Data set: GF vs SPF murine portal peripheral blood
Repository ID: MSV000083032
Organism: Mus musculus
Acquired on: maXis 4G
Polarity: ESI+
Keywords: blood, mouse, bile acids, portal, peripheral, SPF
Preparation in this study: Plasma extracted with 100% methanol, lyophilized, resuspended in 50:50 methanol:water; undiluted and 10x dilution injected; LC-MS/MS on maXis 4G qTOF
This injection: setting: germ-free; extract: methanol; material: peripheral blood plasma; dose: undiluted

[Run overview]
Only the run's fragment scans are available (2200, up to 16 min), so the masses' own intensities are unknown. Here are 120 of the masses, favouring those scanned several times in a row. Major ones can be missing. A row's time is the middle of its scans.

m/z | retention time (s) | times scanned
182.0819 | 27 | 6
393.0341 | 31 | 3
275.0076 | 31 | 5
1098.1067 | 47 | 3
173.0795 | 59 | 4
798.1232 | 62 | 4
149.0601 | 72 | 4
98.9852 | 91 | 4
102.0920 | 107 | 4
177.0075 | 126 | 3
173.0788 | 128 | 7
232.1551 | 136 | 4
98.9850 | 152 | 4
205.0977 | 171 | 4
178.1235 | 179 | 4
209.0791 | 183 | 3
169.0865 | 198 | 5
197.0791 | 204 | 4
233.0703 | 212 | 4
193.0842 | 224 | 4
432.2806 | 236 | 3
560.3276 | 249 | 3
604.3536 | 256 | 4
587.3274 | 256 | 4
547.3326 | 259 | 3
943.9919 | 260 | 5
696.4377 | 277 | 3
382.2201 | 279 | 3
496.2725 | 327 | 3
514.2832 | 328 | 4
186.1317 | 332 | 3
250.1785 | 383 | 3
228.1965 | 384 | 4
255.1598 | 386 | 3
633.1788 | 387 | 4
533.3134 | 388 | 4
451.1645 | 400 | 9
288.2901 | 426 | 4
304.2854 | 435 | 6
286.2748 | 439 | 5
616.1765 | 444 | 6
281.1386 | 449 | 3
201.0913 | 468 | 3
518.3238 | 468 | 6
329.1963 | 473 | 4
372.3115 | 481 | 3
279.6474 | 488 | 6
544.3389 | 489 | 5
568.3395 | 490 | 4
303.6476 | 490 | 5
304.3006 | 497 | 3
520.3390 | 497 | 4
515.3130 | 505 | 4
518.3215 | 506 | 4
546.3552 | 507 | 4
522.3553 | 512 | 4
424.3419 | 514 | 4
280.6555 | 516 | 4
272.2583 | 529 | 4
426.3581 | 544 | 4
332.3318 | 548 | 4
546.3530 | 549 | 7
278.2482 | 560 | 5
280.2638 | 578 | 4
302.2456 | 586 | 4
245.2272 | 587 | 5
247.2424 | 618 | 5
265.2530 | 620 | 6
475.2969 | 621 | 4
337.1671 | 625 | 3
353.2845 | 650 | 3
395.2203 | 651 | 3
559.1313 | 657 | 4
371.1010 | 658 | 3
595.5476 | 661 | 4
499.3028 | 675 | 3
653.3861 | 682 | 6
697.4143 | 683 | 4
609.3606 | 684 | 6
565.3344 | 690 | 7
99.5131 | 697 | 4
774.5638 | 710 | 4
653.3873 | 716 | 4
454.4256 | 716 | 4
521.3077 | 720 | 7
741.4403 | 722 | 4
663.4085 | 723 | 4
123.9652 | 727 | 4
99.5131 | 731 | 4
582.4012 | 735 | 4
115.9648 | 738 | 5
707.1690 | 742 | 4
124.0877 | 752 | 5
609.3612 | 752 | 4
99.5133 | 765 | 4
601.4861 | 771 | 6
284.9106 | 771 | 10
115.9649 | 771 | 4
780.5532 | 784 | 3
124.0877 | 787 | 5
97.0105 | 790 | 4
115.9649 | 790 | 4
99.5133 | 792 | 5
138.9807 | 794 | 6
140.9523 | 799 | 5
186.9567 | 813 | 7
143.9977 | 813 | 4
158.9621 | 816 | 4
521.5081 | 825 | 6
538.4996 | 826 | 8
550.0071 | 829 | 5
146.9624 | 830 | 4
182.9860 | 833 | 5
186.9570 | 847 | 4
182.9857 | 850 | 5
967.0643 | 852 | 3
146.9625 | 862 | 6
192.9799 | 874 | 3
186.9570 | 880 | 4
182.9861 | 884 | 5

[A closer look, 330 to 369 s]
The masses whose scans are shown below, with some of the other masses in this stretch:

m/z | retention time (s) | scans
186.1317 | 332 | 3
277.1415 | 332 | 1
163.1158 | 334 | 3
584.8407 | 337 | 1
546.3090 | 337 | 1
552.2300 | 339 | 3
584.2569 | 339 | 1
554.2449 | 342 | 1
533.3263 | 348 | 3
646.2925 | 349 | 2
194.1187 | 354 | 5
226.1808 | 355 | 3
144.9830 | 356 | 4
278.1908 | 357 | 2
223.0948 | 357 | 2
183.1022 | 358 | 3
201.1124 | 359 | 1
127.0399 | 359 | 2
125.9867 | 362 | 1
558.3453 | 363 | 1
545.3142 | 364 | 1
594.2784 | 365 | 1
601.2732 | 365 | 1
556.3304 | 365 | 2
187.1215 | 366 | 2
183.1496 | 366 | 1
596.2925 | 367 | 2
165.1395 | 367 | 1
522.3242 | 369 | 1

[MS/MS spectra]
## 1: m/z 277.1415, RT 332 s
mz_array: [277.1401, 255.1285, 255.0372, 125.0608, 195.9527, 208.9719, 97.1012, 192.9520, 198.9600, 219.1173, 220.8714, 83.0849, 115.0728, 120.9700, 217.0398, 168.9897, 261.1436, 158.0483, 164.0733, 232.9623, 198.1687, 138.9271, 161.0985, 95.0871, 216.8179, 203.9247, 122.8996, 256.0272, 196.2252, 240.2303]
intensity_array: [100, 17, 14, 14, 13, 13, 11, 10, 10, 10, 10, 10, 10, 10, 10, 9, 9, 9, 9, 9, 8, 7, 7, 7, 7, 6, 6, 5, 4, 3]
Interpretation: Fragments with one fitting formula: 125.0608 C7H9O2+, 97.1012 C7H13+. No confident formula. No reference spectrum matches.

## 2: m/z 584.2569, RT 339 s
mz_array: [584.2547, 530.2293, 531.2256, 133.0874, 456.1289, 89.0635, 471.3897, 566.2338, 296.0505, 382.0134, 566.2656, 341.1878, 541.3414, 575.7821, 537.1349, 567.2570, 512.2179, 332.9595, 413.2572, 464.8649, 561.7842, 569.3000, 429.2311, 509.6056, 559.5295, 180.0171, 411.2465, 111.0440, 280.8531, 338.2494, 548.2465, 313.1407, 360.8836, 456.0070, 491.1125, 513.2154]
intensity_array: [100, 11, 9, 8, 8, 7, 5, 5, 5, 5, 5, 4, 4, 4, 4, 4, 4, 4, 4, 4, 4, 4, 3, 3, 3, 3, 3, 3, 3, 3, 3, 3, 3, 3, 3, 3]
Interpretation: Ion formula probably C29H36ClFN7O3+. This scan alone may not settle the call.

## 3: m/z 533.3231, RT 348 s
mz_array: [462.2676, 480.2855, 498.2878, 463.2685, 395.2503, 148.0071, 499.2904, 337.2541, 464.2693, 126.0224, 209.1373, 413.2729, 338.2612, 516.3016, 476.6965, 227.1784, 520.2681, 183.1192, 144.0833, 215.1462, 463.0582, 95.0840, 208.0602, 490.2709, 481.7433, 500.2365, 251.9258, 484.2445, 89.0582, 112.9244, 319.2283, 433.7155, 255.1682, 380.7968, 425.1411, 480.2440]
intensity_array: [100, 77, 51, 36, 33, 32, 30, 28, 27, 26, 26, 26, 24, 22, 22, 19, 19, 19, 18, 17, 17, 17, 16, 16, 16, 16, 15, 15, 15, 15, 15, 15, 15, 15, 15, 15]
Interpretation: The ion is C26H49N2O7S+. This scan alone may not settle the call.

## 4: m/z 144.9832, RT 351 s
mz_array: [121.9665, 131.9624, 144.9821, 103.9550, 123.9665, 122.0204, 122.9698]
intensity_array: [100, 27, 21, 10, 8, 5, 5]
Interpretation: Reads as chromium adduct ion (CrC2H7NO3+).

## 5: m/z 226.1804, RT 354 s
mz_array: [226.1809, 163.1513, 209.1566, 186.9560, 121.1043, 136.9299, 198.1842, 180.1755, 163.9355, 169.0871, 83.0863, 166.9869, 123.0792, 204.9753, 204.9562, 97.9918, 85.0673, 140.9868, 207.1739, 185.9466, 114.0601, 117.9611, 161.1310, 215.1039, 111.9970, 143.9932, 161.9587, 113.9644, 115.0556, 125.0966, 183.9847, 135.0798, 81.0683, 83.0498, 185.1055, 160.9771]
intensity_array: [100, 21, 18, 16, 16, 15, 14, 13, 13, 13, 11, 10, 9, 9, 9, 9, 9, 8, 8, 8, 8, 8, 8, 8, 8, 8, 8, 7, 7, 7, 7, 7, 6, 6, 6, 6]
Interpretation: Ion formula probably C13H24NO2+.

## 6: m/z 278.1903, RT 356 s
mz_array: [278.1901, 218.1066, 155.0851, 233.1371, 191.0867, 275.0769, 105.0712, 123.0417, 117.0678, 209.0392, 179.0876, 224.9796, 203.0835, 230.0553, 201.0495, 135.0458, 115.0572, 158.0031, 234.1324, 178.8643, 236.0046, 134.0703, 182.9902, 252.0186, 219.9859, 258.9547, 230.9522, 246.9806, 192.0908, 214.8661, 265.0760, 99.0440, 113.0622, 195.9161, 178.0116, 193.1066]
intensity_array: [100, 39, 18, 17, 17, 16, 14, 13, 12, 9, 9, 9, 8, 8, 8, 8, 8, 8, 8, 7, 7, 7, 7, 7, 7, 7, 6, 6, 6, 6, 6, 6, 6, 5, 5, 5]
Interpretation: The ion is C20H24N+.

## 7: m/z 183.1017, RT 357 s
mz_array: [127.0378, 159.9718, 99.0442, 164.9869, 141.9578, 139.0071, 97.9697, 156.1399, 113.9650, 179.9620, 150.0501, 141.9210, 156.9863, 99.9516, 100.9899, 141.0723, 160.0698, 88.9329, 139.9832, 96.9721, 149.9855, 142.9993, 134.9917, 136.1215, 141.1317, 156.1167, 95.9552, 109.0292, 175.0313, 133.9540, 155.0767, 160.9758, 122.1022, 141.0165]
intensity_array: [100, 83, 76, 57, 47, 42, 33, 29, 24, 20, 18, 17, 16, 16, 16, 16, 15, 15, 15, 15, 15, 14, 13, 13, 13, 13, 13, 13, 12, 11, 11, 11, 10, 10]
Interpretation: Ion formula probably C10H15O3+. Much of the strong signal is not assigned to this ion.

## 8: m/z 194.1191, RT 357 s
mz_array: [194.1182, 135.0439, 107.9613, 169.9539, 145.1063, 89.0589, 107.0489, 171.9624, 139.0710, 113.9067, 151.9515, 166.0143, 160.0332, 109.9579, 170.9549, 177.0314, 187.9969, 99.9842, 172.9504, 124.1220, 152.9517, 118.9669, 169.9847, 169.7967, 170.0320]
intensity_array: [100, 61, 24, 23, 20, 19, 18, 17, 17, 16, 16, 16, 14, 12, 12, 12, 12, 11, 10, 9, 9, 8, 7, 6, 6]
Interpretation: Likely inorganic or metal-containing ion. This scan alone may not settle the call.

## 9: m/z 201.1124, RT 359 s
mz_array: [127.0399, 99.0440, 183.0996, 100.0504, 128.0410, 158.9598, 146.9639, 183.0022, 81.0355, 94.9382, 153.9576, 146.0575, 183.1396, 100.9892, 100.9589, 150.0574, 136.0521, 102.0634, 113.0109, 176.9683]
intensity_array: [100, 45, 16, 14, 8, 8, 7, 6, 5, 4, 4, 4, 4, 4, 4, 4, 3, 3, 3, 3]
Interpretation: The ion is C10H17O4+. Another ion of the same compound would help confirm this.
Peak formulas, by exact mass: 127.0399: C6H7O3+; 99.0440: C5H7O2+

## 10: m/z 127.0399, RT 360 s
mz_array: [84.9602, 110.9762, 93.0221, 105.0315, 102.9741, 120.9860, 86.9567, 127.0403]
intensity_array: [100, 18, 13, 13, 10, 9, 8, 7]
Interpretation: Ion formula probably C6H7O3+. This scan alone may not settle the call. Much of the strong signal is not assigned to this ion.

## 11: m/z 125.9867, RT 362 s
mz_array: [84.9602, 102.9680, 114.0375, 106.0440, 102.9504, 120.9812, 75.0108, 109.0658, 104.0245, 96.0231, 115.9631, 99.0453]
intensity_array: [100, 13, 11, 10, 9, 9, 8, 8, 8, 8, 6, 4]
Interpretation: Ion formula probably C3H6Cl2N+. This scan alone may not settle the call.
Peak formulas, by exact mass: 84.9602: CH3Cl2+

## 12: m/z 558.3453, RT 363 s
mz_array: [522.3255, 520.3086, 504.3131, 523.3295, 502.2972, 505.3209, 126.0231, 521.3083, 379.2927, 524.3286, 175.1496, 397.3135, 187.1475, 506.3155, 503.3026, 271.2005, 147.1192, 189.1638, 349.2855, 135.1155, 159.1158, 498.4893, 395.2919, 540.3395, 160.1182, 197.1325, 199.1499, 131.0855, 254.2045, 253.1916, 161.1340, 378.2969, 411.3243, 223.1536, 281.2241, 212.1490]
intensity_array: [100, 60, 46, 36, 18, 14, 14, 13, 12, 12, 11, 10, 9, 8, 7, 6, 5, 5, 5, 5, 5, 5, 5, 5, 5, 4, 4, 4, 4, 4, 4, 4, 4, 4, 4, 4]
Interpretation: Likely formula C29H51NO7S ([M+H]+, ion C29H52NO7S+). Class: Steroids and steroid derivatives.
Peak formulas, by exact mass: 540.3395: C29H50NO6S+; 522.3255: C29H48NO5S+; 505.3209: C26H49O7S+; 502.2972: C26H46O7S+•; 199.1499: C15H19+; 197.1325: C15H17+; 189.1638: C14H21+; 175.1496: C13H19+; 131.0855: C10H11+; 126.0231: C2H8NO3S+

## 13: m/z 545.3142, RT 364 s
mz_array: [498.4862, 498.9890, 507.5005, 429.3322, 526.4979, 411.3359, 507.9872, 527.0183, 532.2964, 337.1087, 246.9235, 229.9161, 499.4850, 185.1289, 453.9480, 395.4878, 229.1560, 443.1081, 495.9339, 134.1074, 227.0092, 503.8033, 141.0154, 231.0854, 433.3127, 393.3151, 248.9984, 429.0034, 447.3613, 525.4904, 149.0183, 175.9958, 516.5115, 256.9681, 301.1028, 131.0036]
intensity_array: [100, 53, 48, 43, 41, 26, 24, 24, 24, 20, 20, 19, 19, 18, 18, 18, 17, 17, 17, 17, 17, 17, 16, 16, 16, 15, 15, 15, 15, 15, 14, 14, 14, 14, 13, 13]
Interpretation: Ion formula probably C28H49O8S+. This scan alone may not settle the call. Much of the strong signal is not assigned to this ion.

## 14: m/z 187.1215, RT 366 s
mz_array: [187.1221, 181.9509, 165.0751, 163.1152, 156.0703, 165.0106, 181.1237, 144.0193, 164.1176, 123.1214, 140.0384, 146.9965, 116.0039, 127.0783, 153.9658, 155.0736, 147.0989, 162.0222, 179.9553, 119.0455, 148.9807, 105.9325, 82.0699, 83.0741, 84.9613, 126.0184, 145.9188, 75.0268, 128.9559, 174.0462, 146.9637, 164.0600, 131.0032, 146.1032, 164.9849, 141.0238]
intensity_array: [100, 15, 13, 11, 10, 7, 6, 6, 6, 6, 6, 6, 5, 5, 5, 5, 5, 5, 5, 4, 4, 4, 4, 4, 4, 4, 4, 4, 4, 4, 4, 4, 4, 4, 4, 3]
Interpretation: Ion formula probably C10H16N2Na+. Another ion of the same compound would help confirm this.

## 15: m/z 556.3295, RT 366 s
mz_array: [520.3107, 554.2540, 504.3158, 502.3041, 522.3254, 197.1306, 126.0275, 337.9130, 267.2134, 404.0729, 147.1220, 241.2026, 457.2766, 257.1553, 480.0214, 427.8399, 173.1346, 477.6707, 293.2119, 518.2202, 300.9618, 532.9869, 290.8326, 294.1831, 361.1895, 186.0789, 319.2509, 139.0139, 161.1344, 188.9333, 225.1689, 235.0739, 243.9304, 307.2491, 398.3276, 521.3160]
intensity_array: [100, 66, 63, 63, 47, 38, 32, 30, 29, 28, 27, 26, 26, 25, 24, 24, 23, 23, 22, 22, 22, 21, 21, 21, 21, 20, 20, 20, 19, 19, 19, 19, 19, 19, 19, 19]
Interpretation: Ion formula probably C29H50NO7S+.

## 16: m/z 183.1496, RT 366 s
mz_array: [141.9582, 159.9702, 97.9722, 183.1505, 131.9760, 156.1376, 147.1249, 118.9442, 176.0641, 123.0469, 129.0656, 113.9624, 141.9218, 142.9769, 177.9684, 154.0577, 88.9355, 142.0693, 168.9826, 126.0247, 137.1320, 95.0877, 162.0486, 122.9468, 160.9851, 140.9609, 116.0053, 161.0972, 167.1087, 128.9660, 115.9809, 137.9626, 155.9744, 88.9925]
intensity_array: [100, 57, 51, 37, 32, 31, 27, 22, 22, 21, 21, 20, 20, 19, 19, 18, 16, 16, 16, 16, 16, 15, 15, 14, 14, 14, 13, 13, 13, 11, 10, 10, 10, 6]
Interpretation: Ion formula probably C10H19N2O+. The call may need more than this one scan. Much of the strong signal is not assigned to this ion.

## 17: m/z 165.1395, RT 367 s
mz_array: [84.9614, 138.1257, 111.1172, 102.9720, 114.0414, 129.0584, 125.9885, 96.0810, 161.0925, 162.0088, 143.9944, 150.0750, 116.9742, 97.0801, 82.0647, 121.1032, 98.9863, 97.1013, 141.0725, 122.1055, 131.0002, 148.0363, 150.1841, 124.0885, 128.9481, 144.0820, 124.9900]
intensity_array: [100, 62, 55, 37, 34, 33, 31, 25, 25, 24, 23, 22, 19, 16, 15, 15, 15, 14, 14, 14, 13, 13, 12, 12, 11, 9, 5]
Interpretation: Ion formula probably C10H17N2+. This scan alone may not settle the call. Much of the strong signal is not assigned to this ion.

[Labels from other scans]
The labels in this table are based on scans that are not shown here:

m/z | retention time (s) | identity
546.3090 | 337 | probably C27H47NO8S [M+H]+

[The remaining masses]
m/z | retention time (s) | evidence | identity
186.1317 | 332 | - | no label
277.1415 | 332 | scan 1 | no label
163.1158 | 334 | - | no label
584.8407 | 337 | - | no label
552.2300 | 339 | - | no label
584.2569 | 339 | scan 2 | tentatively C29H36ClFN7O3+
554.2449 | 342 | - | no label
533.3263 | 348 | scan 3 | probably C26H49N2O7S+
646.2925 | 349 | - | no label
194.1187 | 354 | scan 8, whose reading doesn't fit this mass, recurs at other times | no label (perhaps background, or a peak's tail)
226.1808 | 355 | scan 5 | tentatively C13H24NO2+
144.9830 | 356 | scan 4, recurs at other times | probably a chromium adduct ion (perhaps background, or a peak's tail)
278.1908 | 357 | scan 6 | probably C20H24N+
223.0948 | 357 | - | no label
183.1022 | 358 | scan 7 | tentatively C10H15O3+ (the spectrum may be mixed)
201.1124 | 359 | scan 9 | probably C10H17O4+
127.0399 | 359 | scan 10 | tentatively C6H7O3+ (the spectrum may be mixed)
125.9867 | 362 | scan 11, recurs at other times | tentatively C3H6Cl2N+ (perhaps background, or a peak's tail)
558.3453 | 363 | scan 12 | probably C29H51NO7S [M+H]+
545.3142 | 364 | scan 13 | tentatively C28H49O8S+ (the spectrum may be mixed)
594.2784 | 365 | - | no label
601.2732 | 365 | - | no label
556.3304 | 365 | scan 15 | tentatively C29H50NO7S+
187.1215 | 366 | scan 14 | tentatively C10H16N2Na+
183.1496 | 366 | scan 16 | tentatively C10H19N2O+ (the spectrum may be mixed)
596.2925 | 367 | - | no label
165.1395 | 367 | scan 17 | tentatively C10H17N2+ (the spectrum may be mixed)
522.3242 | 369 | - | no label